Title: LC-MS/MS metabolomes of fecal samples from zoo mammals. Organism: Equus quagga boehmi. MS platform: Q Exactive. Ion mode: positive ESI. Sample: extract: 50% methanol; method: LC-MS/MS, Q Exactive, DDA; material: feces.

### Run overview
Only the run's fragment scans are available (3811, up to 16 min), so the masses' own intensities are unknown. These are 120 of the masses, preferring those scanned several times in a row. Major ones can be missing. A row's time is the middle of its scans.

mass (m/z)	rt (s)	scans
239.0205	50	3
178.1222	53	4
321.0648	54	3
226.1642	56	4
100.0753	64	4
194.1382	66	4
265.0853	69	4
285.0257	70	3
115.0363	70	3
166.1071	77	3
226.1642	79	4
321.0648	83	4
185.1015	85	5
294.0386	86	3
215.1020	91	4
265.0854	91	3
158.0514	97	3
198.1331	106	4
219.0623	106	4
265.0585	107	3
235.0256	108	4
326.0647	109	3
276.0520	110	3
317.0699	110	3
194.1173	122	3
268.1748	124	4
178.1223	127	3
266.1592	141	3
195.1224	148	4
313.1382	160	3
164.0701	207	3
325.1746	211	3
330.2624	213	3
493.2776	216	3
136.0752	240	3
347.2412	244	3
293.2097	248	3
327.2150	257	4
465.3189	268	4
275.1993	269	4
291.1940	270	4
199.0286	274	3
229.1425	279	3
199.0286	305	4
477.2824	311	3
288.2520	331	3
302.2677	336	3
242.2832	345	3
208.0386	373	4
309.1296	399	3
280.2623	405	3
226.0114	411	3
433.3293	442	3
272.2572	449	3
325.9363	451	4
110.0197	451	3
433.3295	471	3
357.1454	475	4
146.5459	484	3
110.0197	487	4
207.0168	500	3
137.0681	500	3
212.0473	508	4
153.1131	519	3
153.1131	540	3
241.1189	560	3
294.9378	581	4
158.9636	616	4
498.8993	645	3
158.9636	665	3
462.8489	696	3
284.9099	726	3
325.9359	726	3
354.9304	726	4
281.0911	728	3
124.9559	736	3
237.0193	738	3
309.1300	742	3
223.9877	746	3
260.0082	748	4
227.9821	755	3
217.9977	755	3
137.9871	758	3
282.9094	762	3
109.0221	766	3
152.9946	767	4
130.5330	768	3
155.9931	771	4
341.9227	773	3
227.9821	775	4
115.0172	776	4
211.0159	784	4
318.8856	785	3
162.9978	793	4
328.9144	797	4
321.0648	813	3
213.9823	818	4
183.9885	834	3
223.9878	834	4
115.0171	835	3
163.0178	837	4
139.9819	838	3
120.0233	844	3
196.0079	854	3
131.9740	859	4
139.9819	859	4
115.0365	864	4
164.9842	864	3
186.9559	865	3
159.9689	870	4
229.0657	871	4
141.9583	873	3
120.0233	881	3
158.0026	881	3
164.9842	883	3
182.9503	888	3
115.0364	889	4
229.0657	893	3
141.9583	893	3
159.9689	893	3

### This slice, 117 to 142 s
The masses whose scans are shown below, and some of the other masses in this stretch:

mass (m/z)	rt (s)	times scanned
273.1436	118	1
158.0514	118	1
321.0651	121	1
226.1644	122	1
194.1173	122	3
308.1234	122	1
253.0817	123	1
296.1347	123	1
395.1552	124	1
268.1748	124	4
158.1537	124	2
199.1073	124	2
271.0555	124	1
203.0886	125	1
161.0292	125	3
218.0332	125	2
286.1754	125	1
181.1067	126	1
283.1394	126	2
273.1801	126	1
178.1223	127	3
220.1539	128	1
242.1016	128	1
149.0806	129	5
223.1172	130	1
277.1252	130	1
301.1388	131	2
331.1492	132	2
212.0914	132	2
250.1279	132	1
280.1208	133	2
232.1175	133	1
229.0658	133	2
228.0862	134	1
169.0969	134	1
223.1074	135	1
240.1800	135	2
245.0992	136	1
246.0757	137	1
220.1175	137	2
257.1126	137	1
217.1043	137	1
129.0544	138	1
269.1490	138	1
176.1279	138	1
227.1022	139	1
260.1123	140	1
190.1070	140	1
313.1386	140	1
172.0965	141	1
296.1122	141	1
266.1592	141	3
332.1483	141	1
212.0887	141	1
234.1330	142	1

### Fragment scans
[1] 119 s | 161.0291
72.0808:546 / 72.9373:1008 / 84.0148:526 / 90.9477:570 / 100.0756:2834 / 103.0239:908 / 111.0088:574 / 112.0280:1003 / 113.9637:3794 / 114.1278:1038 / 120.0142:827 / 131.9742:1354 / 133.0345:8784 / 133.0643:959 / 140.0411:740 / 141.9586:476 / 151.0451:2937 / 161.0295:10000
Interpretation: Losses from the precursor: CO to 133.0345.

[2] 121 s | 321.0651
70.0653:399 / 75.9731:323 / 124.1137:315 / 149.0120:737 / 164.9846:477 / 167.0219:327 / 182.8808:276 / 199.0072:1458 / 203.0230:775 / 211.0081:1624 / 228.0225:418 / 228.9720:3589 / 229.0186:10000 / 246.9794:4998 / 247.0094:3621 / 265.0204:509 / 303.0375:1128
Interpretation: Likely iron adduct ion: FeC15H18N2ONa+. This scan alone may not settle the call.

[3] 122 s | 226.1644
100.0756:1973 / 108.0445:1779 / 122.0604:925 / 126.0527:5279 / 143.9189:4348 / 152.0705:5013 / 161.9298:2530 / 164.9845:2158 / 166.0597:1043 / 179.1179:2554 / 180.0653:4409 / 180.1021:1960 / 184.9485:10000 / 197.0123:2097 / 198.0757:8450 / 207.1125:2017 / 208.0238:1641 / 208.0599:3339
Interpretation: No confident match or formula.

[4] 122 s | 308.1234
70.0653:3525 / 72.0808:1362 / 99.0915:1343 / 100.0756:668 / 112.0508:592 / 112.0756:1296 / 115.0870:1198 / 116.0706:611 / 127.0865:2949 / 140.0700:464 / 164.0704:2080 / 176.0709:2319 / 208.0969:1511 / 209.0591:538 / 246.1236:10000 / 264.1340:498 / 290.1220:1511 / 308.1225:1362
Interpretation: Low-mass fragments fit 127.0865 C6H11N2O+, 112.0756 C6H10NO+, 99.0915 C5H11N2+, 72.0808 C4H10N+, 70.0653 C4H8N+. Possible markers: 70.0653 (proline immonium). Ranked ion formulas (unconfirmed): C14H18N3O5+ 0.33.

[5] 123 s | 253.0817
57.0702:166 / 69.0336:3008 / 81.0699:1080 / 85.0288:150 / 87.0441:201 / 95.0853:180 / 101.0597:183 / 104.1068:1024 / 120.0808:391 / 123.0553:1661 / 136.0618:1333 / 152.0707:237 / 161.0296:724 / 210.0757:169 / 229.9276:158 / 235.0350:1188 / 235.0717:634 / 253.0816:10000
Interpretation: Losses from the precursor: H2O to 235.0717. Best ion formula, uncertain: C11H13N2O5+.

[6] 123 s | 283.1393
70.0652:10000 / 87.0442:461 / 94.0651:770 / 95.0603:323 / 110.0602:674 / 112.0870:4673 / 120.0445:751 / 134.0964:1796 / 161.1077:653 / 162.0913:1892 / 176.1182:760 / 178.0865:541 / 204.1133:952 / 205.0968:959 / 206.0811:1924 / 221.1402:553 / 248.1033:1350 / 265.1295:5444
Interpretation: Ion C12H19N4O4+, likely [M+H]+ of C12H18N4O4; structure open. Class: Carboxylic acids and derivatives.
Ranked candidates for C12H18N4O4 [M+H]+:
N=C(N)NCCCC(C(=O)O)n1c(C=O)ccc1CO (in silico) (13%)
NC(N)=NCCCC(N=Cc1ccc(CO)o1)C(=O)O (9%)
something else (78%)

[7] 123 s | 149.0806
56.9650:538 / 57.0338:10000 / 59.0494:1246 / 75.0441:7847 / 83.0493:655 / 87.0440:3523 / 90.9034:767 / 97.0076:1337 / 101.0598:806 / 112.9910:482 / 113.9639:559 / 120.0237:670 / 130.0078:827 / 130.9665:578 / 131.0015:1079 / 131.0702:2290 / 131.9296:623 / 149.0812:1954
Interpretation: Composition C6H13O4+; not identified further.

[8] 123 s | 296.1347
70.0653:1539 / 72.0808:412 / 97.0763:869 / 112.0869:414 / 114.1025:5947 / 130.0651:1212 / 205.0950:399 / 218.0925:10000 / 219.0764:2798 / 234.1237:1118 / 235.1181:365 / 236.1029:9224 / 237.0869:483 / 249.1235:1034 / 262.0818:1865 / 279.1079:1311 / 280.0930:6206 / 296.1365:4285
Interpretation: Best ion formula, uncertain: C12H18N5O4+.

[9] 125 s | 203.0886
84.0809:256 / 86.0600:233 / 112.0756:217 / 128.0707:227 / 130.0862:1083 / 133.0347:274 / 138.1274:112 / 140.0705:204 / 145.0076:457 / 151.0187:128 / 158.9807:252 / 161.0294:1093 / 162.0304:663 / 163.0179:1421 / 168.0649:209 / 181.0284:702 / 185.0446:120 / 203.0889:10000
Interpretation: Low-mass fragments fit 130.0862 C6H12NO2+, 128.0707 C6H10NO2+, 112.0756 C6H10NO+, 86.0600 C4H8NO+, 84.0809 C5H10N+. Possible markers: 84.0809 (lysine or pipecolate immonium).

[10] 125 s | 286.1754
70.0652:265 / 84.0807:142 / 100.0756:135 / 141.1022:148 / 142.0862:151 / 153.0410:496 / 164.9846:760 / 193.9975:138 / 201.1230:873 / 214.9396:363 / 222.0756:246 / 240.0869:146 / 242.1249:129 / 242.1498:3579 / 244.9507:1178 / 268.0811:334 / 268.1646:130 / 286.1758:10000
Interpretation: Tentatively Pro-Val-Ala, CC(NC(=O)C(NC(=O)C1CCCN1)C(C)C)C(=O)O or a related isomer (C13H23N3O4, [M+H]+). Class: Carboxylic acids and derivatives. This scan alone may not settle the call.

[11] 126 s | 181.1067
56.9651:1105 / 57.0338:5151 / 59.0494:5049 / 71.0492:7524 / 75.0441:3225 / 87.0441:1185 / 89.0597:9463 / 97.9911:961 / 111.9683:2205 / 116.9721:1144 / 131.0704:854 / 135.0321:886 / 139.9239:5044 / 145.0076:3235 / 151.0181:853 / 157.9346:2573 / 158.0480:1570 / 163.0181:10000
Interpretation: Best ion formula, uncertain: C7H17O5+. This scan alone may not settle the call.

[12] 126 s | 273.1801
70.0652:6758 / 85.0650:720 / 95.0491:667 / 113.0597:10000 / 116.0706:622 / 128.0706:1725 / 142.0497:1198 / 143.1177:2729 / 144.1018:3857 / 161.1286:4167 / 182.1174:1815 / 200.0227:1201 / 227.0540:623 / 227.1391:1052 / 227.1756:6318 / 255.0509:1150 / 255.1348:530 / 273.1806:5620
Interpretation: Losses from the precursor: CH2O2 to 227.1756, C2H6O to 227.1391, C3H9NO2 to 182.1174. Ion C13H25N2O4+, likely [M+H]+ of C13H24N2O4; structure open. Class: Carboxylic acids and derivatives.
Ranked candidates for C13H24N2O4 [M+H]+:
CC(=CC(=O)NCCCC(C(=O)O)N(C)C)CCO (in silico) (19%)
something else (81%)

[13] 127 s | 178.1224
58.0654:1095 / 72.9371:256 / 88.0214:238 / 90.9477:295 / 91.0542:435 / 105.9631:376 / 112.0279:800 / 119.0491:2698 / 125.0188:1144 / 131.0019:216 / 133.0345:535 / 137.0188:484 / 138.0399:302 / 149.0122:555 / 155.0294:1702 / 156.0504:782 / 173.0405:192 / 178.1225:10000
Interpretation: Losses from the precursor: C3H9N to 119.0491. Best ion formula, uncertain: C11H16NO+.

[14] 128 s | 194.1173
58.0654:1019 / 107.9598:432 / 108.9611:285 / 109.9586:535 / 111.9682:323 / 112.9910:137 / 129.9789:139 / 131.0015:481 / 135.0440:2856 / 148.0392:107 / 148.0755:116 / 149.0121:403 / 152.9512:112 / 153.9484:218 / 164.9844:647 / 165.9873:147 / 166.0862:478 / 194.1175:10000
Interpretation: Losses from the precursor: C2H4 to 166.0862, C3H9N to 135.0440. Best ion formula, uncertain: C11H16NO2+.

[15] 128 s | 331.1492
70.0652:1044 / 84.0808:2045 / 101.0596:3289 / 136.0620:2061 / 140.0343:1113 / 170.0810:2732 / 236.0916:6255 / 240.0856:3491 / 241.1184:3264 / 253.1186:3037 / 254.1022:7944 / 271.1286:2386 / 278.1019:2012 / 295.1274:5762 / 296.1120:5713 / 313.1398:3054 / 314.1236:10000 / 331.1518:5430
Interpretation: Composition C14H23N2O7+; not identified further.

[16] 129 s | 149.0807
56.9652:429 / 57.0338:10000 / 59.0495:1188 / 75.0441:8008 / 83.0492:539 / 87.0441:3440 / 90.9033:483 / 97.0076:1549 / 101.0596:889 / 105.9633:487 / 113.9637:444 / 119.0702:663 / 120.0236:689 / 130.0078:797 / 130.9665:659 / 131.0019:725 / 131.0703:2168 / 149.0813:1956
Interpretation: Composition C6H13O4+; not identified further.

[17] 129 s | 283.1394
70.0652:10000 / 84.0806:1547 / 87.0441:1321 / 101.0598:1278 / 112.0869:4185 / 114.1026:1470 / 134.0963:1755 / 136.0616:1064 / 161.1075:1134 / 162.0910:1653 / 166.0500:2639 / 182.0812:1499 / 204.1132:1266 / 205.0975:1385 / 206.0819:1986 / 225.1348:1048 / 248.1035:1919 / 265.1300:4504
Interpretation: Losses from the precursor: H2O to 265.1300, H2O + NH3 to 248.1035. Low-mass fragments fit 114.1026 C5H12N3+, 112.0869 C5H10N3+, 87.0441 C4H7O2+, 84.0806 C5H10N+, 70.0652 C4H8N+. Possible markers: 84.0806 (lysine or pipecolate immonium), 70.0652 (proline immonium). Ranked ion formulas (unconfirmed): C12H19N4O4+ 0.79. Top candidate: [M+H]+ of C12H18N4O4.

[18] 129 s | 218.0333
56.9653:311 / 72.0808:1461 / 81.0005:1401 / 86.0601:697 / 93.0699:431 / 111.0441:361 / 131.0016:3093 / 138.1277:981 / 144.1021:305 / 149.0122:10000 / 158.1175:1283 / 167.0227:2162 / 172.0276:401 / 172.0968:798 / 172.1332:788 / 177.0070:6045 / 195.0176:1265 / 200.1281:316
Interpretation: Reads as metal adduct ion.

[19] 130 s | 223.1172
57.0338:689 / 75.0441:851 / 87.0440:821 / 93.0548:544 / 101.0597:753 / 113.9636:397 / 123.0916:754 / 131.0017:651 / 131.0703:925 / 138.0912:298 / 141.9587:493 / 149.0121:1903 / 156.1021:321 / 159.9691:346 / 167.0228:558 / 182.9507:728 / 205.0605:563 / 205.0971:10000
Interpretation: Best ion formula, uncertain: C9H19O6+. The call may need more than this one scan. Much of the strong signal is not assigned to this ion.

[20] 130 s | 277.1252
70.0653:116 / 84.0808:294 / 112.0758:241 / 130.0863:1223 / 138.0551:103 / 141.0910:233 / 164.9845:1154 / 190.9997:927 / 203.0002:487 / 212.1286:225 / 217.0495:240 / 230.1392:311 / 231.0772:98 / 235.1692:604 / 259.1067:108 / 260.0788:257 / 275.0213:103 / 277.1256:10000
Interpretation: Low-mass fragments fit 141.0910 C8H13O2+, 130.0863 C6H12NO2+, 112.0758 C6H10NO+, 84.0808 C5H10N+, 70.0653 C4H8N+. Possible markers: 84.0808 (lysine or pipecolate immonium).

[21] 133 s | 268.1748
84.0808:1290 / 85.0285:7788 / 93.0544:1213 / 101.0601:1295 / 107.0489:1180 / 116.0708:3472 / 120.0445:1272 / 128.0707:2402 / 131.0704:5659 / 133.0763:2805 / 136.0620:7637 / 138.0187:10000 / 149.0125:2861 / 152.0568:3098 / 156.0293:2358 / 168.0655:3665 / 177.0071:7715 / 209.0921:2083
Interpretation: Best ion formula, uncertain: C11H26NO6+. The call may need more than this one scan.

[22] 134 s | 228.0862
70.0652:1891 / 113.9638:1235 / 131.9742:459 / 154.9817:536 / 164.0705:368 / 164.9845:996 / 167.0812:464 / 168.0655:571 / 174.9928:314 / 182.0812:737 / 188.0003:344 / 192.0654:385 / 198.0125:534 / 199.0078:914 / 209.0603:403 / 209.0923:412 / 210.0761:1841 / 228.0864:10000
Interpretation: Losses from the precursor: H2O to 210.0761, 2 H2O to 192.0654, CH2O2 to 182.0812, C2H4O2 to 168.0655. Composition C10H14NO5+; not identified further. This scan alone may not settle the call.

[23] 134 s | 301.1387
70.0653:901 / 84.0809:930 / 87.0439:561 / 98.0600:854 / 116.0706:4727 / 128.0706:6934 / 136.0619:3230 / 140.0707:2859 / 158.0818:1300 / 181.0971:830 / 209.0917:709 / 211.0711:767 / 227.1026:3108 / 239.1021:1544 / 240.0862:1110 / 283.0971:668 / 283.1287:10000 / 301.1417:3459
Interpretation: Ion C13H21N2O6+, likely [M+H]+ of C13H20N2O6; structure open. Class: Carboxylic acids and derivatives.
Ranked candidates for C13H20N2O6 [M+H]+:
O=C(O)C1CCCN1C(=O)C1CCC(=O)N1CC(O)CO (in silico) (12%)
something else (88%)

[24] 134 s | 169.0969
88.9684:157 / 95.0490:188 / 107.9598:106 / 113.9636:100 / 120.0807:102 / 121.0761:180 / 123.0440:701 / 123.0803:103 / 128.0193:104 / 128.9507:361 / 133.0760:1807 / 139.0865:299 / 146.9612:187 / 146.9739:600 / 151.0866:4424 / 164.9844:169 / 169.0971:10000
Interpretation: Losses from the precursor: H2O to 151.0866, 2 H2O to 133.0760. Ion C8H13N2O2+, likely [M+H]+ of C8H12N2O2; structure open.
Ranked candidates for C8H12N2O2 [M+H]+:
2-[5-(2-hydroxyethyl)pyrazin-2-yl]ethanol, OCCc1cnc(CCO)cn1 (23%)
2-[3-(2-hydroxyethyl)pyrazin-2-yl]ethanol, OCCc1nccnc1CCO (19%)
something else (58%)

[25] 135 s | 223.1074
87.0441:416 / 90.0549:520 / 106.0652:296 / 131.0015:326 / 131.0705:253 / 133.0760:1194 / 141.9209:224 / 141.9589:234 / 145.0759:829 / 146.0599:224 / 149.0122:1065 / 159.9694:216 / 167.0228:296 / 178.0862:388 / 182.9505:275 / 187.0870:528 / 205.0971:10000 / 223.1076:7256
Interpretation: Losses from the precursor: H2O to 205.0971. Best ion formula, uncertain: C11H15N2O3+. This scan alone may not settle the call.

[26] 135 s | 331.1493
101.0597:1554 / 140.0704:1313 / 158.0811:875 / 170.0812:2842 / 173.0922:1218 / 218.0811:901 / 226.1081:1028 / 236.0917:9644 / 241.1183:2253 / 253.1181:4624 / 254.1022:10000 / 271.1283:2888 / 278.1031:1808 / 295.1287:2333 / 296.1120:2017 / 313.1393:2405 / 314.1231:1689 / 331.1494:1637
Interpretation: Losses from the precursor: NH3 to 314.1231, H2O to 313.1393, 2 H2O to 295.1287, C2H4O2 to 271.1283. Ion C14H23N2O7+, likely [M+H]+ of C14H22N2O7; structure open.

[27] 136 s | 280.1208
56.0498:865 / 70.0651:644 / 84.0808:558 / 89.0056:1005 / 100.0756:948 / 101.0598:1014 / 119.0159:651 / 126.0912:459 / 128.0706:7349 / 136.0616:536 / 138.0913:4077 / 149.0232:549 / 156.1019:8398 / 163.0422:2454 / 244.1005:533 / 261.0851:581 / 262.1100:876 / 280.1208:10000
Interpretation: Low-mass fragments fit 156.1019 C8H14NO2+, 138.0913 C8H12NO+, 128.0706 C6H10NO2+, 101.0598 C5H9O2+, 100.0756 C5H10NO+. Ranked ion formulas (unconfirmed): C11H22NO5S+ 0.82. Top candidate: [M+H]+ of C11H21NO5S.

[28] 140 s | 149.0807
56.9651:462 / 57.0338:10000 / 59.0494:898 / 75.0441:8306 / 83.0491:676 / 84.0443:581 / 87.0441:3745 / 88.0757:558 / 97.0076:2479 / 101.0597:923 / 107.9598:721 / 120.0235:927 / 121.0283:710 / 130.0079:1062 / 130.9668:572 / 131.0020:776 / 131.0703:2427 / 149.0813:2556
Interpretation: Composition C6H13O4+; not identified further.

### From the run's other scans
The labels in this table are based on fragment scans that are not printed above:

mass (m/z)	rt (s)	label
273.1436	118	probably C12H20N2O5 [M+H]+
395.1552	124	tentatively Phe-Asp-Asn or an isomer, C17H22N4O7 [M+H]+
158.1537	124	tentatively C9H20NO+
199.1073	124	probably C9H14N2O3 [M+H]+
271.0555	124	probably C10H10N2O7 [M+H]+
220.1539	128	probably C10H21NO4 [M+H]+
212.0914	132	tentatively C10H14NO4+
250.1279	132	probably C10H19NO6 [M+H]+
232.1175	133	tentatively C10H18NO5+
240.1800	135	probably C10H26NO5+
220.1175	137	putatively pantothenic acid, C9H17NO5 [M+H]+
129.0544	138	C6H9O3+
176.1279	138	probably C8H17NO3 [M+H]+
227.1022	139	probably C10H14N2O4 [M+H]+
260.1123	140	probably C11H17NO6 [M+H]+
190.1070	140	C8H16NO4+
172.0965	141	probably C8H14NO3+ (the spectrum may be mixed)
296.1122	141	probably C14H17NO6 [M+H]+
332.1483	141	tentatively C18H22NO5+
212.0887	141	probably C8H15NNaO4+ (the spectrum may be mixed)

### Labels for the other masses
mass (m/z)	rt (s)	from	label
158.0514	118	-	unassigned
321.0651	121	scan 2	probably an iron adduct ion
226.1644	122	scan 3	unassigned
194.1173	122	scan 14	tentatively C11H16NO2+
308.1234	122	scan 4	unassigned
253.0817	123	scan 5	tentatively C11H13N2O5+
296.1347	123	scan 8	tentatively C12H18N5O4+
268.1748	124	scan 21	tentatively C11H26NO6+
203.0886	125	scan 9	unassigned
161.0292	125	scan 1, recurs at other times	unassigned (perhaps background, or a peak's tail)
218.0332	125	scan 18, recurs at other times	probably a metal adduct ion (perhaps background, or a peak's tail)
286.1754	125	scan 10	tentatively Pro-Val-Ala or an isomer, C13H23N3O4 [M+H]+
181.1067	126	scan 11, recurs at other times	tentatively C7H17O5+ (perhaps background, or a peak's tail)
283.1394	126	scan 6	probably C12H18N4O4 [M+H]+
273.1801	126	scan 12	probably C13H24N2O4 [M+H]+
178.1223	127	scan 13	tentatively C11H16NO+
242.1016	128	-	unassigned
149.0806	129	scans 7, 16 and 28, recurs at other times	C6H13O4+ (perhaps background, or a peak's tail)
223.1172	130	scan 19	tentatively C9H19O6+ (the spectrum may be mixed)
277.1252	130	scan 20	unassigned
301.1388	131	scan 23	probably C13H20N2O6 [M+H]+
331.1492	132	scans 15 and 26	probably C14H22N2O7 [M+H]+
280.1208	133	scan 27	unassigned
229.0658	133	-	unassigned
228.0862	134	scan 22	probably C10H14NO5+
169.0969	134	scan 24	probably C8H12N2O2 [M+H]+
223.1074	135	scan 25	tentatively C11H15N2O3+
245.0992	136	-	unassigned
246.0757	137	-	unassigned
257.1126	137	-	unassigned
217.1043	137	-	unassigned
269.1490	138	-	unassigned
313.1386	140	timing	probably [M+NH4]+ of the molecule that gives 296.1122 (C14H17NO6)
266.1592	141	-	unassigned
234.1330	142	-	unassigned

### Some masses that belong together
- At 141 s, 2 masses probably come from one molecule, C14H17NO6: 296.1122 [M+H]+ and 313.1386 [M+NH4]+.